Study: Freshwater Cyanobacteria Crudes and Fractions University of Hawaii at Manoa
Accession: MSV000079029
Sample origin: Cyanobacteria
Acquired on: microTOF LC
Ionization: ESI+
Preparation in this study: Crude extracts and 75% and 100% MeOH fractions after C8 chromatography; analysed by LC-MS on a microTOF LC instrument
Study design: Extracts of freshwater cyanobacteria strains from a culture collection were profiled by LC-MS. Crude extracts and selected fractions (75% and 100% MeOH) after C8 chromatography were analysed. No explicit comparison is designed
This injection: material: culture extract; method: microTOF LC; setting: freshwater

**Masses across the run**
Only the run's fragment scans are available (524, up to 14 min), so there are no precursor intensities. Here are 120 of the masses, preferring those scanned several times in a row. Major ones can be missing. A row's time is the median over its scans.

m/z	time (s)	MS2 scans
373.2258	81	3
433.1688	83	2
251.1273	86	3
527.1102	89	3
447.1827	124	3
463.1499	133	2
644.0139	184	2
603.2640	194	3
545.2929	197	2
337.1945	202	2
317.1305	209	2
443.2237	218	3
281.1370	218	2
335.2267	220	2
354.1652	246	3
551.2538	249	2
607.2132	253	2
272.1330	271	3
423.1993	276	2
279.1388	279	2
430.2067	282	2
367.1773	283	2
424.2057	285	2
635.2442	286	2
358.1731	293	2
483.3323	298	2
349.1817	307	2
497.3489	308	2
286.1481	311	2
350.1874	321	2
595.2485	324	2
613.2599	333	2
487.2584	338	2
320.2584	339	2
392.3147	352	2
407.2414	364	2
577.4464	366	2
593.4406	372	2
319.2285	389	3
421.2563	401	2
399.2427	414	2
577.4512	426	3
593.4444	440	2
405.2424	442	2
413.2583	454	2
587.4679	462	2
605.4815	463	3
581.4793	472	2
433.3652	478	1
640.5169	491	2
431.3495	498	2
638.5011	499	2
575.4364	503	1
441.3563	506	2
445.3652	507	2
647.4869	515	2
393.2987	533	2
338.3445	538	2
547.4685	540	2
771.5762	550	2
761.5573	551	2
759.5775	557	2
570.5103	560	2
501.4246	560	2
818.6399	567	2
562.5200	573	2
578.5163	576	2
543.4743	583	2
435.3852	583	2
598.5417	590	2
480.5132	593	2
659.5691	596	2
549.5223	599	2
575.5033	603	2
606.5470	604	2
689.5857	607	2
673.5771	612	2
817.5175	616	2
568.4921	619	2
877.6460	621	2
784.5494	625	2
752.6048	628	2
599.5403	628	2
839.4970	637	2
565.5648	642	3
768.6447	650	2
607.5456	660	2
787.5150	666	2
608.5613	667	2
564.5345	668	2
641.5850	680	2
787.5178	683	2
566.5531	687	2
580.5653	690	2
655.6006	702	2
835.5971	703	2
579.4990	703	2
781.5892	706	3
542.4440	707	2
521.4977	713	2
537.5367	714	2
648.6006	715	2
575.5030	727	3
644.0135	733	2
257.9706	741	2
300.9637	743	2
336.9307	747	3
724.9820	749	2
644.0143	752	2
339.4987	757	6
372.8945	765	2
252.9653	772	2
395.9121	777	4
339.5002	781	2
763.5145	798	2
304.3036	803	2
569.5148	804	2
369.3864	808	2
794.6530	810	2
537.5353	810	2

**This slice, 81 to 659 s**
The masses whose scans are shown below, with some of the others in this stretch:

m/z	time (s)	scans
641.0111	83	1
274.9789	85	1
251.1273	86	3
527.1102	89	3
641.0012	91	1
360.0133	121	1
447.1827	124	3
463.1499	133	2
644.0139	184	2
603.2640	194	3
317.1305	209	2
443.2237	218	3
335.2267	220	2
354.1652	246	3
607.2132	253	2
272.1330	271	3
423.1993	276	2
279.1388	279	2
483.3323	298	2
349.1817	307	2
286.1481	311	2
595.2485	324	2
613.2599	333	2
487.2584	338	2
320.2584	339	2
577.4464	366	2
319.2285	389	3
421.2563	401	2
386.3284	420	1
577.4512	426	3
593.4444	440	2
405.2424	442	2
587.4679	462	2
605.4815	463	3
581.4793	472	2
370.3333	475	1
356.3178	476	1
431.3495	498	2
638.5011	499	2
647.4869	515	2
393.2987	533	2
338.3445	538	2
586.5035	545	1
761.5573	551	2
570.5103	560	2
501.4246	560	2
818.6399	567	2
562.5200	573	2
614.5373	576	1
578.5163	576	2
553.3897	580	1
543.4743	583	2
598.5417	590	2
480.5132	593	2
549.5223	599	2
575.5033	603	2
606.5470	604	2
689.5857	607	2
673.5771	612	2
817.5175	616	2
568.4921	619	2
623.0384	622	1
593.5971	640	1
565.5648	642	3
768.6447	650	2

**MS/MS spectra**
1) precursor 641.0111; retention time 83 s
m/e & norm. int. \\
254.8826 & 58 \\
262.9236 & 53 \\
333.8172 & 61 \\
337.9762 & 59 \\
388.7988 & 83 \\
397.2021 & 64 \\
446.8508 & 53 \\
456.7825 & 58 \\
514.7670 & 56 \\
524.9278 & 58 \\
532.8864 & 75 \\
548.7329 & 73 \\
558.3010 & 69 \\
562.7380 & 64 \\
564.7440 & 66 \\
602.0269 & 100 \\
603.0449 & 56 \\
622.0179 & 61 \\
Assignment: Likely inorganic or metal-containing ion. Confidence 0.65.

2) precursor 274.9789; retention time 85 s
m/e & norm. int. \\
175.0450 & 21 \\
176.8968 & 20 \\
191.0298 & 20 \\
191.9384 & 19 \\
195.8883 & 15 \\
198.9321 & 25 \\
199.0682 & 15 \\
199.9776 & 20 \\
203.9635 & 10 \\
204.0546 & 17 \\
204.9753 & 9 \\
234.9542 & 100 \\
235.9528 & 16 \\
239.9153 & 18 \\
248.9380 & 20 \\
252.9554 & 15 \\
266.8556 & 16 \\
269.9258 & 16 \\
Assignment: Likely inorganic or metal-containing ion. Confidence 0.65.

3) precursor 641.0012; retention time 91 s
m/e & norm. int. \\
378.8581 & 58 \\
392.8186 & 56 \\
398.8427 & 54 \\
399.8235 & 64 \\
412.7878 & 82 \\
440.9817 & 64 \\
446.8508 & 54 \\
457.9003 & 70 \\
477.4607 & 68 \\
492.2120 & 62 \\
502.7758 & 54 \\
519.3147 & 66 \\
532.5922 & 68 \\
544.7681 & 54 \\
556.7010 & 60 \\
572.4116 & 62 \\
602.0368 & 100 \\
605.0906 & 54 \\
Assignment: Likely inorganic or metal-containing ion. Confidence 0.65.

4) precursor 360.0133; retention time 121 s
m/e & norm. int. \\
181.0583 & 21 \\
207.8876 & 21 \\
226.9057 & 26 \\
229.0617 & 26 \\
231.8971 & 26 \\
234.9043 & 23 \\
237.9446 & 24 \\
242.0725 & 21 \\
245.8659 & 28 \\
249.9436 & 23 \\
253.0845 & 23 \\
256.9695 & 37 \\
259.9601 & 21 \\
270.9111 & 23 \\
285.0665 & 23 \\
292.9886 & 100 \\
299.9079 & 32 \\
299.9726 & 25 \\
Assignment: Likely inorganic or metal-containing ion. Confidence 0.65.

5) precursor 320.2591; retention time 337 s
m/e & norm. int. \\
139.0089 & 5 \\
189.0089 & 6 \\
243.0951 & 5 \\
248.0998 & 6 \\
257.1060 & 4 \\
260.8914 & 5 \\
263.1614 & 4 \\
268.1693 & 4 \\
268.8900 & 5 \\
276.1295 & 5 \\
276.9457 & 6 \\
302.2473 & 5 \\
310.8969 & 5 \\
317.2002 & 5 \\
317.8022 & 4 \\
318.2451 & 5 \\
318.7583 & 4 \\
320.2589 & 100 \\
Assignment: Tentative composition C20H34NO2+.

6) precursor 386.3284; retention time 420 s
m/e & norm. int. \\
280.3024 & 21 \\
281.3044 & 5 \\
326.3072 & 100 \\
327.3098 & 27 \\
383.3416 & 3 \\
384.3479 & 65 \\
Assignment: Tentative composition C22H44NO4+.

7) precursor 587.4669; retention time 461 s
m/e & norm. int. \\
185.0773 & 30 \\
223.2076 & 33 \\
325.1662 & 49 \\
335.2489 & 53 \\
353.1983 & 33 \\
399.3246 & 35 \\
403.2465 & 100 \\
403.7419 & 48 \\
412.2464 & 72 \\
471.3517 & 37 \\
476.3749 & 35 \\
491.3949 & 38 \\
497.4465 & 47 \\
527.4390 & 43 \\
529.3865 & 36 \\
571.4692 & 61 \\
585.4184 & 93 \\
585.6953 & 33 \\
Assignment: Tentative composition C37H63O5+. Another ion of the same compound would help confirm this. Some main peaks are unassigned, so the spectrum may be mixed.

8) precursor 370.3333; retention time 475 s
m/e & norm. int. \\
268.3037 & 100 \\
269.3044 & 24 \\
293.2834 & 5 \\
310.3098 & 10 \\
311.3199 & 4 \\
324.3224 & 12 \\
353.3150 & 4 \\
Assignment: Tentative composition C22H44NO3+. Some main peaks are unassigned, so the spectrum may be mixed.

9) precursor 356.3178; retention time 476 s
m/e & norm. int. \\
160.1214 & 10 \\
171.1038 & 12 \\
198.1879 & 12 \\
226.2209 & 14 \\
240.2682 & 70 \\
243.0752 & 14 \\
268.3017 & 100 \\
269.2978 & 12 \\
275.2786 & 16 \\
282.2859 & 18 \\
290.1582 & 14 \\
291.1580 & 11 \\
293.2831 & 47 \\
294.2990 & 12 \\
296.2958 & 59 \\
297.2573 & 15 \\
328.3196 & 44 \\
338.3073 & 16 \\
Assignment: Tentative composition C21H42NO3+.

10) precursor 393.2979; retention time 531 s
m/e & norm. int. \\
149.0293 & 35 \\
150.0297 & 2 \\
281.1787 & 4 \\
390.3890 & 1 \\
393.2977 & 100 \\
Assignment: Tentative composition C22H42NaO4+.

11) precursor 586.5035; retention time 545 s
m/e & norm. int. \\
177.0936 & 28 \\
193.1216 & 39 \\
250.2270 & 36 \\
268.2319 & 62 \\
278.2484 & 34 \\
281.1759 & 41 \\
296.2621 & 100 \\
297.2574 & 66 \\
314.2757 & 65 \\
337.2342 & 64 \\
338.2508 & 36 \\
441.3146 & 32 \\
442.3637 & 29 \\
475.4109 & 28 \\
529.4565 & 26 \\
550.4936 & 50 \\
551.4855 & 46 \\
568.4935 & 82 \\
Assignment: Tentative composition C34H68NO6+.

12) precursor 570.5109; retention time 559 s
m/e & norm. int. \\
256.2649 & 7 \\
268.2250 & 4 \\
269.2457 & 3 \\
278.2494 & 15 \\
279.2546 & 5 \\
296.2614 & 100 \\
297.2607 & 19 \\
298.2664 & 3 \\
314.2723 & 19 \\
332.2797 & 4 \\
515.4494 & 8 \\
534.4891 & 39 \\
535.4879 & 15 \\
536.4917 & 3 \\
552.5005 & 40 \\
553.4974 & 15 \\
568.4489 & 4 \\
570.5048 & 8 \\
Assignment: Ion formula C34H68NO5+; adduct and structure open. A better scan would help confirm this. Some main peaks are unassigned, so the spectrum may be mixed.

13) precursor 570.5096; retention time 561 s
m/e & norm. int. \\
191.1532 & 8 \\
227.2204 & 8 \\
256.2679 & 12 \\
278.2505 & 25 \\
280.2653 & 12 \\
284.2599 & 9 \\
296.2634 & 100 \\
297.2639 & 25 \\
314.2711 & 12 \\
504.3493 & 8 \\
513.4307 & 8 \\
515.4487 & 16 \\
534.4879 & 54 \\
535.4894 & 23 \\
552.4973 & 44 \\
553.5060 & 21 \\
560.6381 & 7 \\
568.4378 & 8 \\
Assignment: Ion formula C34H68NO5+; adduct and structure open.

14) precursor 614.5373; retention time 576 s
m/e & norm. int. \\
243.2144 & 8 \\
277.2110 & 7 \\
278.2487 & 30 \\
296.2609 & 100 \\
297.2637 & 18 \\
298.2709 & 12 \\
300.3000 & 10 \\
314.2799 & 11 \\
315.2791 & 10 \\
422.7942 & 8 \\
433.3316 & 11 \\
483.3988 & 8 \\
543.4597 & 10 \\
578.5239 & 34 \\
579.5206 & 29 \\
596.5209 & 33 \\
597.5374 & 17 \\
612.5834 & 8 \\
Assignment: Tentative composition C36H72NO6+.

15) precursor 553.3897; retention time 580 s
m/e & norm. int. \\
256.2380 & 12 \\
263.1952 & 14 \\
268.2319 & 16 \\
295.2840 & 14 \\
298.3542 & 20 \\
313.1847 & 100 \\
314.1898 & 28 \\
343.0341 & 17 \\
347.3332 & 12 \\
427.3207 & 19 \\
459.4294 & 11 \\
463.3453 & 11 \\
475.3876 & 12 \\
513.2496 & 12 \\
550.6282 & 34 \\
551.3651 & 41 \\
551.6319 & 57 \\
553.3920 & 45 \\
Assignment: Tentative composition C30H58NaO5S+. A better scan would help confirm this.

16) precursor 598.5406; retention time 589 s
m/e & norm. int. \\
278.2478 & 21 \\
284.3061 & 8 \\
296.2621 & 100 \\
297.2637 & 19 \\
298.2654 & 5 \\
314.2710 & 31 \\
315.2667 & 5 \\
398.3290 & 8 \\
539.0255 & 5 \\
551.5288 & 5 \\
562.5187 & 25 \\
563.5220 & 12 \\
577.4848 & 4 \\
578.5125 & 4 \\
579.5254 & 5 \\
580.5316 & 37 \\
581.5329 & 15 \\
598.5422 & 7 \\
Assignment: Ion formula C36H72NO5+; adduct and structure open.

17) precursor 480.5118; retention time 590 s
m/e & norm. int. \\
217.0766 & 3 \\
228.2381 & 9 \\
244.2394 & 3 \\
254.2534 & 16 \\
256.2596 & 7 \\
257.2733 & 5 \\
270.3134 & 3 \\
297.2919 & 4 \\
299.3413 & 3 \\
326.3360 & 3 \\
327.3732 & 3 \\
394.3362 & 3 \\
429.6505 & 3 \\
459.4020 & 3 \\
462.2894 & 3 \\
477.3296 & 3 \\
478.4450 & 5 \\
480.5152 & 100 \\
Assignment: Tentative composition C32H66NO+. A better scan would help confirm this.

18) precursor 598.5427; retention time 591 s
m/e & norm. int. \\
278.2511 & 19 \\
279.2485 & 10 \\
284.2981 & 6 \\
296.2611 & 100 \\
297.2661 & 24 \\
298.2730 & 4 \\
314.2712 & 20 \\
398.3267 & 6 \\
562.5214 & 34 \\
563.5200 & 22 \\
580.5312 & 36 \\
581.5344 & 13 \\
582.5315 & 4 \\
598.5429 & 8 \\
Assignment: Ion formula C36H72NO5+; adduct and structure open.

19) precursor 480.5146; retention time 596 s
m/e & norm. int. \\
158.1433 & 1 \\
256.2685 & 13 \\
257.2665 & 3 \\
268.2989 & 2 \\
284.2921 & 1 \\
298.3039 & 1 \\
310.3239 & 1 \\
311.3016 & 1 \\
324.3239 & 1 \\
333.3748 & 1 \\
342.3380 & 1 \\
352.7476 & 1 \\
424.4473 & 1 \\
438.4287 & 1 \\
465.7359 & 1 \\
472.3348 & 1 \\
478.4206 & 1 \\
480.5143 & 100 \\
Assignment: C32H66NO+; most likely C32H65NO as [M+H]+. No structure assigned.

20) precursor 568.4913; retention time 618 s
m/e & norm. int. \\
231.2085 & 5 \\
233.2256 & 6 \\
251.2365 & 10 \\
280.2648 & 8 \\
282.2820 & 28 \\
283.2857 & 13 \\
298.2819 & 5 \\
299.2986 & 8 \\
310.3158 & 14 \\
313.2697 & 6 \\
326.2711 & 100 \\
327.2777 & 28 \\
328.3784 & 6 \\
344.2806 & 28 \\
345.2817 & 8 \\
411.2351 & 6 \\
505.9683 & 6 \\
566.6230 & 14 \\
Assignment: Tentative composition C34H66NO5+.

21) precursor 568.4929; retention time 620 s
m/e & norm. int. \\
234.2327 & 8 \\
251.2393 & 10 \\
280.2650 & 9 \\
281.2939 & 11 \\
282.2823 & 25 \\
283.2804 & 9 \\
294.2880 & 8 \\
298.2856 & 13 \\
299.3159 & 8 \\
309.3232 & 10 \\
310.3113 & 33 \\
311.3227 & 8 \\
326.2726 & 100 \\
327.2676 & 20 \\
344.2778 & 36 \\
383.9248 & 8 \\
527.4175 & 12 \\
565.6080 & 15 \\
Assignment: Tentative composition C34H66NO5+. Some main peaks are unassigned, so the spectrum may be mixed.

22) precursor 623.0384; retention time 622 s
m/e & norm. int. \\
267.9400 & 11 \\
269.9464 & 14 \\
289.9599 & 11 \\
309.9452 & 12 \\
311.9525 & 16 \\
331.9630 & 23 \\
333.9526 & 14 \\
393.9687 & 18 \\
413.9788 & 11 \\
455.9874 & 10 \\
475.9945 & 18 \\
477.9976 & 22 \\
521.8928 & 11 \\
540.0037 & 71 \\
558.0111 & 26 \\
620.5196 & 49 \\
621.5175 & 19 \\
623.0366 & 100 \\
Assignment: Likely inorganic or metal-containing ion. Confidence 0.65.

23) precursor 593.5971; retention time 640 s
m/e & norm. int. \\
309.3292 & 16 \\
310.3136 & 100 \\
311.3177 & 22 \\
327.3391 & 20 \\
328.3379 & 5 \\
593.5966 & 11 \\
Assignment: Ion formula C38H77N2O2+; adduct and structure open. Some main peaks are unassigned, so the spectrum may be mixed.

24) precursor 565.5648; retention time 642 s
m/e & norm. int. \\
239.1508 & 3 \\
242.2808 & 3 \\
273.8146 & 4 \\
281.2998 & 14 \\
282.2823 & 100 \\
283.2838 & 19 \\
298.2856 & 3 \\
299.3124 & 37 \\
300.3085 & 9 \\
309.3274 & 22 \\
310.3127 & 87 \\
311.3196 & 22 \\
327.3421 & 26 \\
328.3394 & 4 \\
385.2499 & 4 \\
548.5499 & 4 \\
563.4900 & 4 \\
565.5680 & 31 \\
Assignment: Ion formula C36H73N2O2+; adduct and structure open. Some main peaks are unassigned, so the spectrum may be mixed.

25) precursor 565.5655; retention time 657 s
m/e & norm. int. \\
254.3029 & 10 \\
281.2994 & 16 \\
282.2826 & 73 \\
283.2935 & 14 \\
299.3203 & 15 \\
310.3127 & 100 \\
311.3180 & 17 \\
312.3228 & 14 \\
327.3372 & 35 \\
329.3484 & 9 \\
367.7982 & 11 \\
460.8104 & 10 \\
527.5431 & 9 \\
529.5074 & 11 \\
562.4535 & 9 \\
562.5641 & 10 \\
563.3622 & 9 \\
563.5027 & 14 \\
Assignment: Ion formula C36H73N2O2+; adduct and structure open. A better scan would help confirm this.

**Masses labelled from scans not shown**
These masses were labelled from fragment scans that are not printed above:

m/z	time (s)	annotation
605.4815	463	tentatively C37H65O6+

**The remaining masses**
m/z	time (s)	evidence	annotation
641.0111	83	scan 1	probably an inorganic or metal-containing ion
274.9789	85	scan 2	probably an inorganic or metal-containing ion
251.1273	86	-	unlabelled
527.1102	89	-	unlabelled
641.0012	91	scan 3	probably an inorganic or metal-containing ion
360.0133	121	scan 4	probably an inorganic or metal-containing ion
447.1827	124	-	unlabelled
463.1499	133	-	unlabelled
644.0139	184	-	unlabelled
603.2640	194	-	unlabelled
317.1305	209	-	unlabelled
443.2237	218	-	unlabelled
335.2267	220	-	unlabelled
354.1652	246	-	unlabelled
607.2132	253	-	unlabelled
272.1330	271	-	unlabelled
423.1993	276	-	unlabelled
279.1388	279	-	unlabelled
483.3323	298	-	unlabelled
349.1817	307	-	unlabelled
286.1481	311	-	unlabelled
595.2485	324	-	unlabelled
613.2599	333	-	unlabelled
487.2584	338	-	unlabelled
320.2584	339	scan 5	tentatively C20H34NO2+
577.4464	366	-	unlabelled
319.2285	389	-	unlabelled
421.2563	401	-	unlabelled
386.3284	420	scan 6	tentatively C22H44NO4+
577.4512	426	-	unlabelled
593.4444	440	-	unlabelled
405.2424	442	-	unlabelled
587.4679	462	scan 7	tentatively C37H63O5+ (the spectrum may be mixed)
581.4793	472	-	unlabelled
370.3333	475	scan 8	tentatively C22H44NO3+ (the spectrum may be mixed)
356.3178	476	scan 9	tentatively C21H42NO3+
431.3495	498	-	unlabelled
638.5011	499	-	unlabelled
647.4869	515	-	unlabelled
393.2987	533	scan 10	tentatively C22H42NaO4+
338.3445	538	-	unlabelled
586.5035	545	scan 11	tentatively C34H68NO6+
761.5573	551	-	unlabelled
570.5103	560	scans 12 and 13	probably C34H68NO5+ (the spectrum may be mixed)
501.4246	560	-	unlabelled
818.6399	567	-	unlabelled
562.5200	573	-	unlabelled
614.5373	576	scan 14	tentatively C36H72NO6+
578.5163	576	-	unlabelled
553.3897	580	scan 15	tentatively C30H58NaO5S+
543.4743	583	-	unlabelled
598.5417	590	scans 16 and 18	probably C36H72NO5+
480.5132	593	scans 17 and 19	probably C32H65NO [M+H]+
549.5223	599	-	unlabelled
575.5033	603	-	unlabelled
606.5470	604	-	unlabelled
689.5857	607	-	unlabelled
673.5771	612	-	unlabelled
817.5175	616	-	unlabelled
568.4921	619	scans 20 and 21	tentatively C34H66NO5+
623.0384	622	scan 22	probably an inorganic or metal-containing ion
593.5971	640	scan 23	probably C38H77N2O2+ (the spectrum may be mixed)
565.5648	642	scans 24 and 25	probably C36H73N2O2+ (the spectrum may be mixed)
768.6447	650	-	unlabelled